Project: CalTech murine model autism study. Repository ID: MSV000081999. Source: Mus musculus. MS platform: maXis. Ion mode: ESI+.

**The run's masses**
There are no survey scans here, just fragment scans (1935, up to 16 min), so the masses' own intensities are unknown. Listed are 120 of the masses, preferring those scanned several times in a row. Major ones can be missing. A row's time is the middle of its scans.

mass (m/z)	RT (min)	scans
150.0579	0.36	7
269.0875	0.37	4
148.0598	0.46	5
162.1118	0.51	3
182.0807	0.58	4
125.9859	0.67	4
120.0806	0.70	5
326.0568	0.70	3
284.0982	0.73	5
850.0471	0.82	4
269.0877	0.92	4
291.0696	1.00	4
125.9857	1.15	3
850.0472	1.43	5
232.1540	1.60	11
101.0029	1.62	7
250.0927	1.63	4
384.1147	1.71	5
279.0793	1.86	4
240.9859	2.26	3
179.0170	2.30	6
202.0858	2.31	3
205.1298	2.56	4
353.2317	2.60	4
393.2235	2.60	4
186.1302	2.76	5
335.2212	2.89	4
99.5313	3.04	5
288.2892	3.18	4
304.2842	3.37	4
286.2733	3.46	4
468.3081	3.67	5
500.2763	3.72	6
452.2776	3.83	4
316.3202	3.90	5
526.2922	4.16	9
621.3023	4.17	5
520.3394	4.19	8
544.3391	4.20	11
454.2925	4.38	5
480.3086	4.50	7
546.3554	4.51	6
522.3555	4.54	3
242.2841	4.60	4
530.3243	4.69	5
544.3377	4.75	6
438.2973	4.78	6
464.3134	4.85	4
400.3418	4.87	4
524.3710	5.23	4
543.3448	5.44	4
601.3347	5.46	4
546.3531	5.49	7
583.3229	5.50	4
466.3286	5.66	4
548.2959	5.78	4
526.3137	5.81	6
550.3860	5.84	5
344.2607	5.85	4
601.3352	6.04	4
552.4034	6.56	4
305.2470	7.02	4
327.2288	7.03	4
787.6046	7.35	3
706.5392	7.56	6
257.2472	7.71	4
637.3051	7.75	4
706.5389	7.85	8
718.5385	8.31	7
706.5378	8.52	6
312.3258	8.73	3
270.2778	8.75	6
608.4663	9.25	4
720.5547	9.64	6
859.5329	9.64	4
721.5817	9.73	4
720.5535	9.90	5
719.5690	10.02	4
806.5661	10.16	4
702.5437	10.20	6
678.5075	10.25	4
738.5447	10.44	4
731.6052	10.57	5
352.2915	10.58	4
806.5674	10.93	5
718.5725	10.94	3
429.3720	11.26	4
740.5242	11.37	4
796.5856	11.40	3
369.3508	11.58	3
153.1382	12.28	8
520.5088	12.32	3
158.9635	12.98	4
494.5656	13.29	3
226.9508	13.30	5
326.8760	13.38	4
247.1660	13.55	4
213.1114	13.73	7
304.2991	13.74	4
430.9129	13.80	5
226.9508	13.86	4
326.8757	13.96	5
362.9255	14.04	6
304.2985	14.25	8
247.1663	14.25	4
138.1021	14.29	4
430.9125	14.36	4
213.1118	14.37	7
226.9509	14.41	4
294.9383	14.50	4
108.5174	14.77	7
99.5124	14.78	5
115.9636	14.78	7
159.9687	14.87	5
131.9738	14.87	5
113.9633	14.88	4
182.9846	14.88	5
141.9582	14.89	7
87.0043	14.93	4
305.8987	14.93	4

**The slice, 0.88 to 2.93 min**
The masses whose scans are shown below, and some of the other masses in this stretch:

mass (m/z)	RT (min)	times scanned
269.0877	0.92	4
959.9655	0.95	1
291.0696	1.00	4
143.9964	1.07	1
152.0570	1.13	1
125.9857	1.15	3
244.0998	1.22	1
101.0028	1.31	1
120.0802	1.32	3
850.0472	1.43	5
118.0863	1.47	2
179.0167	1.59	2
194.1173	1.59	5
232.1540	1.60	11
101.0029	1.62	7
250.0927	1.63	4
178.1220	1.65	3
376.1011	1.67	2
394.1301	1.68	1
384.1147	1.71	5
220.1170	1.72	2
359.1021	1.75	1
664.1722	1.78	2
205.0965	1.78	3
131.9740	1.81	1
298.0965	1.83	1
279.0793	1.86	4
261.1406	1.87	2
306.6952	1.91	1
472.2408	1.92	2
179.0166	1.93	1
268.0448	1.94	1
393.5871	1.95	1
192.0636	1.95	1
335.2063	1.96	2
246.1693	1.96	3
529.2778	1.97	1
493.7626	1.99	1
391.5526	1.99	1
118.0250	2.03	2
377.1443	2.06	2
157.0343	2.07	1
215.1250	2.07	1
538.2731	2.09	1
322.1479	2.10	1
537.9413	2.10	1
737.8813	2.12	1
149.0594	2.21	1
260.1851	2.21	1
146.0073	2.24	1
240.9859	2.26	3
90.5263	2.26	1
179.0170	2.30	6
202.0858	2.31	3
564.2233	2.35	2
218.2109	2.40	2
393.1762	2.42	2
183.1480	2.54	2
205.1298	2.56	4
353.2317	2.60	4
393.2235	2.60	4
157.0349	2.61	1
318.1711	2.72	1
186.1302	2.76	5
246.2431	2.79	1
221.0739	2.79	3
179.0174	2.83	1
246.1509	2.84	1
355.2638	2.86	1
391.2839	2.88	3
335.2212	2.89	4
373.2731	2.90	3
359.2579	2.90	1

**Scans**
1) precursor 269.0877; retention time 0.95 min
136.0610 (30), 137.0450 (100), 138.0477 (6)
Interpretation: C10H12N4O5, seen as [M+H]+; assigned to Inosine, O=c1nc[nH]c2c1ncn2C1OC(CO)C(O)C1O.
Possible structures for C10H12N4O5 [M+H]+ (probability):
91% Inosine, O=c1nc[nH]c2c1ncn2C1OC(CO)C(O)C1O
9% other
Annotated peaks:
m/z 136.0610 C4H10NO4+
m/z 137.0450 C5H5N4O+ (piece *n1cnc2c(=O)nc[nH]c21)

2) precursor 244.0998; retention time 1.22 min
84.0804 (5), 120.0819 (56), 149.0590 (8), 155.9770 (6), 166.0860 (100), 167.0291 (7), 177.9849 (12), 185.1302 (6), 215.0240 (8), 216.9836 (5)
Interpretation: Tentative formulas, best first: C11H18NO3S+, score 0.55. If right, neutral C11H17NO3S, [M+H]+. Under C11H18NO3S+: assigned ions: 166.0860 C9H12NO2+, 149.0590 C9H9O2+, 120.0819 C8H10N+, 84.0804 C5H10N+. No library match.

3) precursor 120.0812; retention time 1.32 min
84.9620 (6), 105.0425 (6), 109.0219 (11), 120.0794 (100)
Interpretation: Ion formula probably C8H10N+. May be an in-source fragment.

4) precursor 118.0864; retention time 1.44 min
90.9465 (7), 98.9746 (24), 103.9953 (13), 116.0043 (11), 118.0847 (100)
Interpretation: Ion formula probably C5H12NO2+.

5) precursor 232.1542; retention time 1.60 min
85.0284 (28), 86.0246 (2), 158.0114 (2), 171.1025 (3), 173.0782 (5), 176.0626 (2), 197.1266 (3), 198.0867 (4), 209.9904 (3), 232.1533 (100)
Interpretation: Ion formula C11H22NO4+; adduct and structure open.
Annotated peaks:
m/z 85.0284 C4H5O2+
m/z 86.0246 C3H4NO2+
m/z 171.1025 C9H15O3+ (C2H7NO lost)
m/z 232.1533 C11H22NO4+ (precursor)

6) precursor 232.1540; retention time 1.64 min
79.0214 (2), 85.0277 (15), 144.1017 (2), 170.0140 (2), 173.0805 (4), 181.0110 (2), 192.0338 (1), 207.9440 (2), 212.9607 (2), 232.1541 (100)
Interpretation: Fragments are those of a acylcarnitine. Mass fits CAR 4:0, C11H21NO4, as [M+H]+. The spectrum gives chain length, not branching or attachment site.
Annotated peaks:
m/z 85.0277 C4H5O2+
m/z 144.1017 C7H14NO2+ (C4H8O2 lost)
m/z 173.0805 C8H13O4+ (C3H9N lost)
m/z 232.1541 C11H22NO4+ (precursor)

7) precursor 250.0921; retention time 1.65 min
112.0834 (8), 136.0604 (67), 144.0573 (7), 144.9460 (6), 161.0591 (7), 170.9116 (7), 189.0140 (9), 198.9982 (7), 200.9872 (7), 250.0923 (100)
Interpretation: Ion formula C10H12N5O3+; adduct and structure open. This scan alone may not settle the call.
Possible structures (probability):
24% Adenosine, Nc1ncnc2c1ncn2C1OC(CO)C(O)C1O as [M+H-H2O]+
3% 3-(6-aminopurin-9-yl)-2-oxabicyclo[3.1.0]hexane-4,6-diol, Nc1ncnc2c1ncn2C1OC2C(O)C2C1O as [M+H]+
73% other
Annotated peaks:
m/z 136.0604 C5H6N5+
m/z 161.0591 C8H7N3O+•
m/z 250.0923 C10H12N5O3+ (precursor)

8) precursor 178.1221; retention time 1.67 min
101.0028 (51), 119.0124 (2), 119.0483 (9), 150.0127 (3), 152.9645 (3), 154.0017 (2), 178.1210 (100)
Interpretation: Ion formula probably C11H16NO+. This scan alone may not settle the call.

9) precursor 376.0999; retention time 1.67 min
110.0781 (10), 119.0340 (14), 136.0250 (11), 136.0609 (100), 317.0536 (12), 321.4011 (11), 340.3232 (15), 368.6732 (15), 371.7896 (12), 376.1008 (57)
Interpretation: Ion formula probably C12H19N5O7P+. This scan alone may not settle the call.
Possible structures for C12H18N5O7P [M+H]+ (probability):
23% CCOP(=O)(O)OCC1OC(n2cnc3c(N)ncnc32)C(O)C1O
3% COP(=O)(OC)OCC1OC(n2cnc3c(N)ncnc32)C(O)C1O
3% CCOC1C(O)C(COP(=O)(O)O)OC1n1cnc2c(N)ncnc21
71% other
Annotated peaks:
m/z 317.0536 C11H14N2O7P+ (CH5N3 lost)
m/z 376.1008 C12H19N5O7P+ (precursor)

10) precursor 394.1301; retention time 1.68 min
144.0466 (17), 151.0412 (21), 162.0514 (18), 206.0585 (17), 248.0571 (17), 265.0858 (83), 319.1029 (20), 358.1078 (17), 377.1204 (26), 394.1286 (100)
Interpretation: Precursor loses 2 H2O to 358.1078, C5H7NO3 to 265.0858. No confident formula. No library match.

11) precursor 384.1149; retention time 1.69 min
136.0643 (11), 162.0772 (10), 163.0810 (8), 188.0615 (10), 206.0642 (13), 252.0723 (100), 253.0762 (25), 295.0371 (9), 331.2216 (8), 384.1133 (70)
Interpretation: Formula C14H17N5O8, ion [M+H]+. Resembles S-N6-succinyladenosine (O=C(O)CC(Nc1ncnc2c1ncn2C1OC(CO)C(O)C1O)C(=O)O) but not peak for peak; possibly an isomer.
Annotated peaks:
m/z 252.0723 C9H10N5O4+
m/z 384.1133 C14H18N5O8+ (precursor)

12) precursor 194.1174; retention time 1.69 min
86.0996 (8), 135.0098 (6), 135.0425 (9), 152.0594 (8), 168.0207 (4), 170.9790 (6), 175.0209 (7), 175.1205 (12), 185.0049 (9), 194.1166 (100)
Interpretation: Ion formula probably C11H16NO2+.

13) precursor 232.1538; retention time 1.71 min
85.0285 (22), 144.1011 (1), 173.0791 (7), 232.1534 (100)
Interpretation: acylcarnitine; CAR 4:0; C11H21NO4; [M+H]+.
Annotated peaks:
m/z 85.0285 C4H5O2+
m/z 144.1011 C7H14NO2+ (C4H8O2 lost)
m/z 232.1534 C11H22NO4+ (precursor)

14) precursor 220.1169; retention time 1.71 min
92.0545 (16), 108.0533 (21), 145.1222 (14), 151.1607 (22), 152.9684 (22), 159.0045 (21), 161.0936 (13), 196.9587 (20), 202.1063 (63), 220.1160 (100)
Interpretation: Ion formula probably C9H18NO5+.

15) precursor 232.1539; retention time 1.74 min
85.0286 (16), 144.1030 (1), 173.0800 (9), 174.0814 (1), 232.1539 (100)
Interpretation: Ion formula C11H22NO4+; adduct and structure open. Likely class: Fatty Acyls.
Annotated peaks:
m/z 85.0286 C4H5O2+
m/z 144.1030 C7H14NO2+ (C4H8O2 lost)
m/z 173.0800 C8H13O4+ (C3H9N lost)
m/z 232.1539 C11H22NO4+ (precursor)

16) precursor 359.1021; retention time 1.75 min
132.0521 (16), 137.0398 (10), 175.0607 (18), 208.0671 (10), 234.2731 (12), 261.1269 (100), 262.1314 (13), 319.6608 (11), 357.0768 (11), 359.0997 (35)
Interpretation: Ion C11H24N2O7PS+, likely [M+H]+ of C11H23N2O7PS; structure open.
Possible structures for C11H23N2O7PS [M+H]+ (probability):
47% Phosphopantetheine, CC(C)(COP(=O)(O)O)C(O)C(=O)NCCC(=O)NCCS
53% other
Annotated peaks:
m/z 261.1269 C11H21N2O3S+ (H3PO4 lost)
m/z 359.0997 C11H24N2O7PS+ (precursor)

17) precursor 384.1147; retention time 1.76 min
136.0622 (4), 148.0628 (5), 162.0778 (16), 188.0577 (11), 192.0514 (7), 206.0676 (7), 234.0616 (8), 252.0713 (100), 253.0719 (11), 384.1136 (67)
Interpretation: C14H17N5O8, seen as [M+H]+. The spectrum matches S-N6-succinyladenosine, O=C(O)CC(Nc1ncnc2c1ncn2C1OC(CO)C(O)C1O)C(=O)O (MSI level 2).
Annotated peaks:
m/z 136.0622 C5H6N5+ protonated adenine
m/z 162.0778 C7H8N5+
m/z 206.0676 C8H8N5O2+
m/z 384.1136 C14H18N5O8+ (precursor)

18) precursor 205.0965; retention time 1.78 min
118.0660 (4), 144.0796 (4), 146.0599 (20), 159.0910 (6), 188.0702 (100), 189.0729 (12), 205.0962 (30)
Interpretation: Neutral formula C11H12N2O2 ([M+H]+); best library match Tryptophan, SMILES NC(Cc1c[nH]c2ccccc12)C(=O)O. Could also be O=C(O)CNCc1c[nH]c2ccccc12.
Annotated peaks:
m/z 118.0660 C8H8N+ (C3H5NO2 lost)
m/z 144.0796 C10H10N+ (CH3NO2 lost)
m/z 146.0599 C9H8NO+ (C2H5NO lost)
m/z 159.0910 C10H11N2+ (CH2O2 lost)
m/z 188.0702 C11H10NO2+ (NH3 lost)
m/z 205.0962 C11H13N2O2+ (precursor)

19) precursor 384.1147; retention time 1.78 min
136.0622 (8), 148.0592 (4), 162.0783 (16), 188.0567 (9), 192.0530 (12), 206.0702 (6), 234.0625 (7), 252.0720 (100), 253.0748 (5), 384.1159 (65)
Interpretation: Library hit: S-N6-succinyladenosine; C14H17N5O8; [M+H]+; O=C(O)CC(Nc1ncnc2c1ncn2C1OC(CO)C(O)C1O)C(=O)O.
Annotated peaks:
m/z 136.0622 C5H6N5+ protonated adenine
m/z 162.0783 C7H8N5+
m/z 192.0530 C9H8N2O3+•
m/z 206.0702 C13H8N3+
m/z 234.0625 C9H8N5O3+
m/z 252.0720 C9H10N5O4+ (piece *n1cnc2c(NC(CC(=O)O)C(=O)O)ncnc21)
m/z 384.1159 C14H18N5O8+ (precursor)

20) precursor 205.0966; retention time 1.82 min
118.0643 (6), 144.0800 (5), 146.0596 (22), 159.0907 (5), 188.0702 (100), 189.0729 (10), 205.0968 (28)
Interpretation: [M+H]+ of Tryptophan (C11H12N2O2); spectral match. c1cccc2c(CC(N)C(=O)O)c[nH]c12 Could also be O=C(O)CNCc1c[nH]c2ccccc12.
Annotated peaks:
m/z 118.0643 C8H8N+ (C3H5NO2 lost)
m/z 144.0800 C10H10N+ (CH3NO2 lost)
m/z 146.0596 C9H8NO+ (C2H5NO lost)
m/z 159.0907 C10H11N2+ (CH2O2 lost)
m/z 188.0702 C11H10NO2+ (NH3 lost)
m/z 205.0968 C11H13N2O2+ (precursor)

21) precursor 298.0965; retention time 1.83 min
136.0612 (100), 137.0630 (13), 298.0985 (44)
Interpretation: Tentatively 5'-methylthioadenosine, CSCC1OC(n2cnc3c(N)ncnc32)C(O)C1O (C11H15N5O3S, [M+H]+).
Possible structures for C11H15N5O3S [M+H]+ (probability):
54% 5'-methylthioadenosine, CSCC1OC(n2cnc3c(N)ncnc32)C(O)C1O
46% other
Annotated peaks:
m/z 136.0612 C5H6N5+
m/z 298.0985 C11H16N5O3S+ (precursor)

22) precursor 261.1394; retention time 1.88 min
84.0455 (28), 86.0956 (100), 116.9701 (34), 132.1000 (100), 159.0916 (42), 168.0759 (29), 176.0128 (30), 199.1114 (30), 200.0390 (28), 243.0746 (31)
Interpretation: Low-mass fragments fit 86.0956 C5H12N+, 84.0455 C4H6NO+. No confident formula. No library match.

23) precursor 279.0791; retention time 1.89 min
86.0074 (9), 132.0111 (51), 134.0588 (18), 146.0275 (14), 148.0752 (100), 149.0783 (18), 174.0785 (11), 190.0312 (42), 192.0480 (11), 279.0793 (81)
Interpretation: Tentatively O=C(O)C1CSC(Cc2c[nH]c3ccc(O)cc23)N1 (C13H14N2O3S, [M+H]+). Likely class: Carboxylic acids and derivatives.
Possible structures for C13H14N2O3S [M+H]+ (probability):
67% O=C(O)C1CSC(Cc2c[nH]c3ccc(O)cc23)N1
33% other
Annotated peaks:
m/z 132.0111 C4H6NO2S+
m/z 134.0588 C8H8NO+
m/z 146.0275 C5H8NO2S+
m/z 148.0752 C9H10NO+
m/z 174.0785 C10H10N2O+•
m/z 190.0312 C10H8NOS+ (C3H7NO2 lost)
m/z 192.0480 C10H10NOS+ (C3H5NO2 lost)
m/z 279.0793 C13H15N2O3S+ (precursor)

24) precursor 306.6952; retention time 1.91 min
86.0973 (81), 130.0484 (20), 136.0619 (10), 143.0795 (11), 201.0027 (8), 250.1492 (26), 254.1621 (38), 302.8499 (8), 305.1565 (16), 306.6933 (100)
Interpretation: Low-mass fragments fit 86.0973 C5H12N+. No confident formula. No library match.

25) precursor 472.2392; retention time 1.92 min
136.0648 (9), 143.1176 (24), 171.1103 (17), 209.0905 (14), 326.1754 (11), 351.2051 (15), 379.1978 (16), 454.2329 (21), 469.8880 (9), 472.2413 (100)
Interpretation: No confident formula. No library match.

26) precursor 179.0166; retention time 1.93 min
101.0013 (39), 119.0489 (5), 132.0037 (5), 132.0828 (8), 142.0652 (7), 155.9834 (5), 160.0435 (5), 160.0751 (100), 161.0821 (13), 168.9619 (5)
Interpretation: Ion formula probably C4H12NaO2S2+. This scan alone may not settle the call. Much of the strong signal is not assigned to this ion.

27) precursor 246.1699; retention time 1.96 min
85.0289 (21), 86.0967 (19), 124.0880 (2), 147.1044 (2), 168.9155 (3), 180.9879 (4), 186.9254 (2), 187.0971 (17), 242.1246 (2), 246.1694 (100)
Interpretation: Ion formula C12H24NO4+; adduct and structure open.
Annotated peaks:
m/z 85.0289 C4H5O2+
m/z 86.0967 C5H12N+
m/z 187.0971 C9H15O4+ (C3H9N lost)
m/z 246.1694 C12H24NO4+ (precursor)

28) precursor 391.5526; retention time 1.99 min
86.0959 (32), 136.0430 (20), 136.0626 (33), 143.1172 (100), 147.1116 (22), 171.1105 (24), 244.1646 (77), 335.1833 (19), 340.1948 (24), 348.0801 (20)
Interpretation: Low-mass fragments fit 147.1116 C6H15N2O2+, 86.0959 C5H12N+. No confident formula. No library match.

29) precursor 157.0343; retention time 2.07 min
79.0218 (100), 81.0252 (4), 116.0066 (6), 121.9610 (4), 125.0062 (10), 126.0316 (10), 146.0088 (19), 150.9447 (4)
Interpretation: Ion formula probably C4H13O2S2+.
Annotated peaks:
m/z 79.0218 C2H7OS+ (C2H6OS lost)

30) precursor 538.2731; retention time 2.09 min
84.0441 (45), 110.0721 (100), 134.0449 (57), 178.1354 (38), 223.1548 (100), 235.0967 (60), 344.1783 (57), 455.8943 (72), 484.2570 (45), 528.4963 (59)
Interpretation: Low-mass fragments fit 84.0441 C4H6NO+. No confident formula. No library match.

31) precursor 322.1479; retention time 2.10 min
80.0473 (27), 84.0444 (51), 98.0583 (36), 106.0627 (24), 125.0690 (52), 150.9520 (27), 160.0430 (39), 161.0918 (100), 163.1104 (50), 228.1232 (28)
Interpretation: Low-mass fragments fit 84.0444 C4H6NO+. No confident formula. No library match.

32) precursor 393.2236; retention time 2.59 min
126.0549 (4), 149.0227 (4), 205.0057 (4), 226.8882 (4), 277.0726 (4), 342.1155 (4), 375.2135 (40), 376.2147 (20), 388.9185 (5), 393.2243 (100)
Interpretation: Ion formula C20H34NaO6+; adduct and structure open.
Possible structures for C20H34O6 [M+Na]+ (probability):
26% 6-keto-PGF1a, CCCCCC(O)C=CC1C(O)CC(O)C1CC(=O)CCCCC(=O)O
8% CCCCCC=CCC(O)C=CC(O)C1CC(O)C(CCCC(=O)O)O1
4% 19R-Hydroxy-PGE1, CC(O)CCCC(O)C=CC1C(O)CC(=O)C1CCCCCCC(=O)O
62% other
Annotated peaks:
m/z 149.0227 C8H5O3+
m/z 375.2135 C20H32NaO5+ (H2O lost)
m/z 393.2243 C20H34NaO6+ (precursor)

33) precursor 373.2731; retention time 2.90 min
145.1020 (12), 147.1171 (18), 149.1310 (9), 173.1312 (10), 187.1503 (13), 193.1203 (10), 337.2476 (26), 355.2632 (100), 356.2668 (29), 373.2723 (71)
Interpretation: Ion formula C24H37O3+; adduct and structure open. Likely class: Steroids and steroid derivatives.
Possible structures (probability):
7% Muricholic acid, CC(CCC(=O)O)C1CCC2C3C(O)C(O)C4CC(O)CCC4(C)C3CCC12C as [M+H-2H2O]+
4% 3beta,6beta-Dihydroxychol-4-en-24-oic Acid, CC(CCC(=O)O)C1CCC2C3CC(O)C4=CC(O)CCC4(C)C3CCC12C as [M+H-H2O]+
89% other
Annotated peaks:
m/z 145.1020 C11H13+
m/z 147.1171 C11H15+
m/z 173.1312 C13H17+
m/z 355.2632 C24H35O2+ (H2O lost)
m/z 373.2723 C24H37O3+ (precursor)

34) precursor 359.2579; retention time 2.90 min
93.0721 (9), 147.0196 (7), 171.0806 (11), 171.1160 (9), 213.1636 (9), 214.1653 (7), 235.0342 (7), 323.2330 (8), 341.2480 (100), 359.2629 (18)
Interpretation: Ion formula C23H35O3+; adduct and structure open.
Annotated peaks:
m/z 171.0806 C12H11O+
m/z 171.1160 C13H15+
m/z 213.1636 C16H21+
m/z 341.2480 C23H33O2+ (H2O lost)

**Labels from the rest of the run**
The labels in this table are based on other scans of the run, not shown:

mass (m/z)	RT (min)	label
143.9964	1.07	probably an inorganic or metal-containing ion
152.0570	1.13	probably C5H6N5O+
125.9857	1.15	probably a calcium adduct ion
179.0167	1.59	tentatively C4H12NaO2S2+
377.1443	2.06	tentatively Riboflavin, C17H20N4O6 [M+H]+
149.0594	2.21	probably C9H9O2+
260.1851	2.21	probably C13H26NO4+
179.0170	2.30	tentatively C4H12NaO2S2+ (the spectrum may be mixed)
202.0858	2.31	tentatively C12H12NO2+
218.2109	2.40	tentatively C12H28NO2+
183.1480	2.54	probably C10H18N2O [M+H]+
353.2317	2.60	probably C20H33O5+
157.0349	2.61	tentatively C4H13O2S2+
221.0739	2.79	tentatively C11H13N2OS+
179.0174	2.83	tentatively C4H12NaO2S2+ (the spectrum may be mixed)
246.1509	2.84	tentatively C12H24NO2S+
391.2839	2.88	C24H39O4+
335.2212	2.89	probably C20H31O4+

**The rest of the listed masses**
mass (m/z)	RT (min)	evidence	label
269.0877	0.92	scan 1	Inosine, C10H12N4O5 [M+H]+
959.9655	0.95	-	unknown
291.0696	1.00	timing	probably [M+Na]+ of the molecule that gives 269.0877 (Inosine)
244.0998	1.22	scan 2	unknown
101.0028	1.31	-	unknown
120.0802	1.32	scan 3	tentatively C8H10N+
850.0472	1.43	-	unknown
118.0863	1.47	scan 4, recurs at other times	tentatively C5H12NO2+ (perhaps background, or a peak's tail)
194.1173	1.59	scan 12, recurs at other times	tentatively C11H16NO2+ (perhaps background, or a peak's tail)
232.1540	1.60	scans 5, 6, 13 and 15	CAR 4:0, C11H21NO4 [M+H]+
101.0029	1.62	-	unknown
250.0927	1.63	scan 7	probably C10H12N5O3+
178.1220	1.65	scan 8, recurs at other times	tentatively C11H16NO+ (perhaps background, or a peak's tail)
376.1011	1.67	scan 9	tentatively C12H19N5O7P+
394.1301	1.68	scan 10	unknown
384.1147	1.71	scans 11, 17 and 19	putatively S-N6-succinyladenosine, C14H17N5O8 [M+H]+
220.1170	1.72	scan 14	tentatively C9H18NO5+
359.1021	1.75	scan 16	probably C11H23N2O7PS [M+H]+
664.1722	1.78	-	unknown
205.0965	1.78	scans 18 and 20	putatively Tryptophan or an isomer, C11H12N2O2 [M+H]+
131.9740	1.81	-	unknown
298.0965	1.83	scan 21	tentatively 5'-methylthioadenosine, C11H15N5O3S [M+H]+
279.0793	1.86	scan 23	tentatively O=C(O)C1CSC(Cc2c[nH]c3ccc(O)cc23)N1, C13H14N2O3S [M+H]+
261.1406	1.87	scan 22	unknown
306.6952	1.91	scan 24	unknown
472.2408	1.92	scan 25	unknown
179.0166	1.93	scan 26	tentatively C4H12NaO2S2+ (the spectrum may be mixed)
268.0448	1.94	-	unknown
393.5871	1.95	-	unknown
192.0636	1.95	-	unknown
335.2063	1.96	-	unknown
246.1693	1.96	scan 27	C12H24NO4+
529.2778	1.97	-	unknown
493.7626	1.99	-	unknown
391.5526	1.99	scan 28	unknown
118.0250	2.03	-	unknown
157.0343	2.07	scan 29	tentatively C4H13O2S2+
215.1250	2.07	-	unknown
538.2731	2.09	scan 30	unknown
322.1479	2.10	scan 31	unknown
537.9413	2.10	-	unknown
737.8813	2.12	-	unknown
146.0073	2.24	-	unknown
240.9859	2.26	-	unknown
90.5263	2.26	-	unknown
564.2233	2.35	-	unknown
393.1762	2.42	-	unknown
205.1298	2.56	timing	probably [M+Na]+ of the molecule that gives 183.1480 (C10H18N2O)
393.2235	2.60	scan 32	C20H34NaO6+
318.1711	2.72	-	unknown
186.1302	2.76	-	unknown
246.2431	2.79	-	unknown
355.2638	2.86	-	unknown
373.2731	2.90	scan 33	C24H37O3+
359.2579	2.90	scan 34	C23H35O3+

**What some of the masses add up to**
- At 0.92 min, 2 masses probably come from one molecule, Inosine (C10H12N4O5): 269.0877 [M+H]+ and 291.0696 [M+Na]+.
- At 2.54 min, 2 masses probably come from one molecule, C10H18N2O: 183.1480 [M+H]+ and 205.1298 [M+Na]+.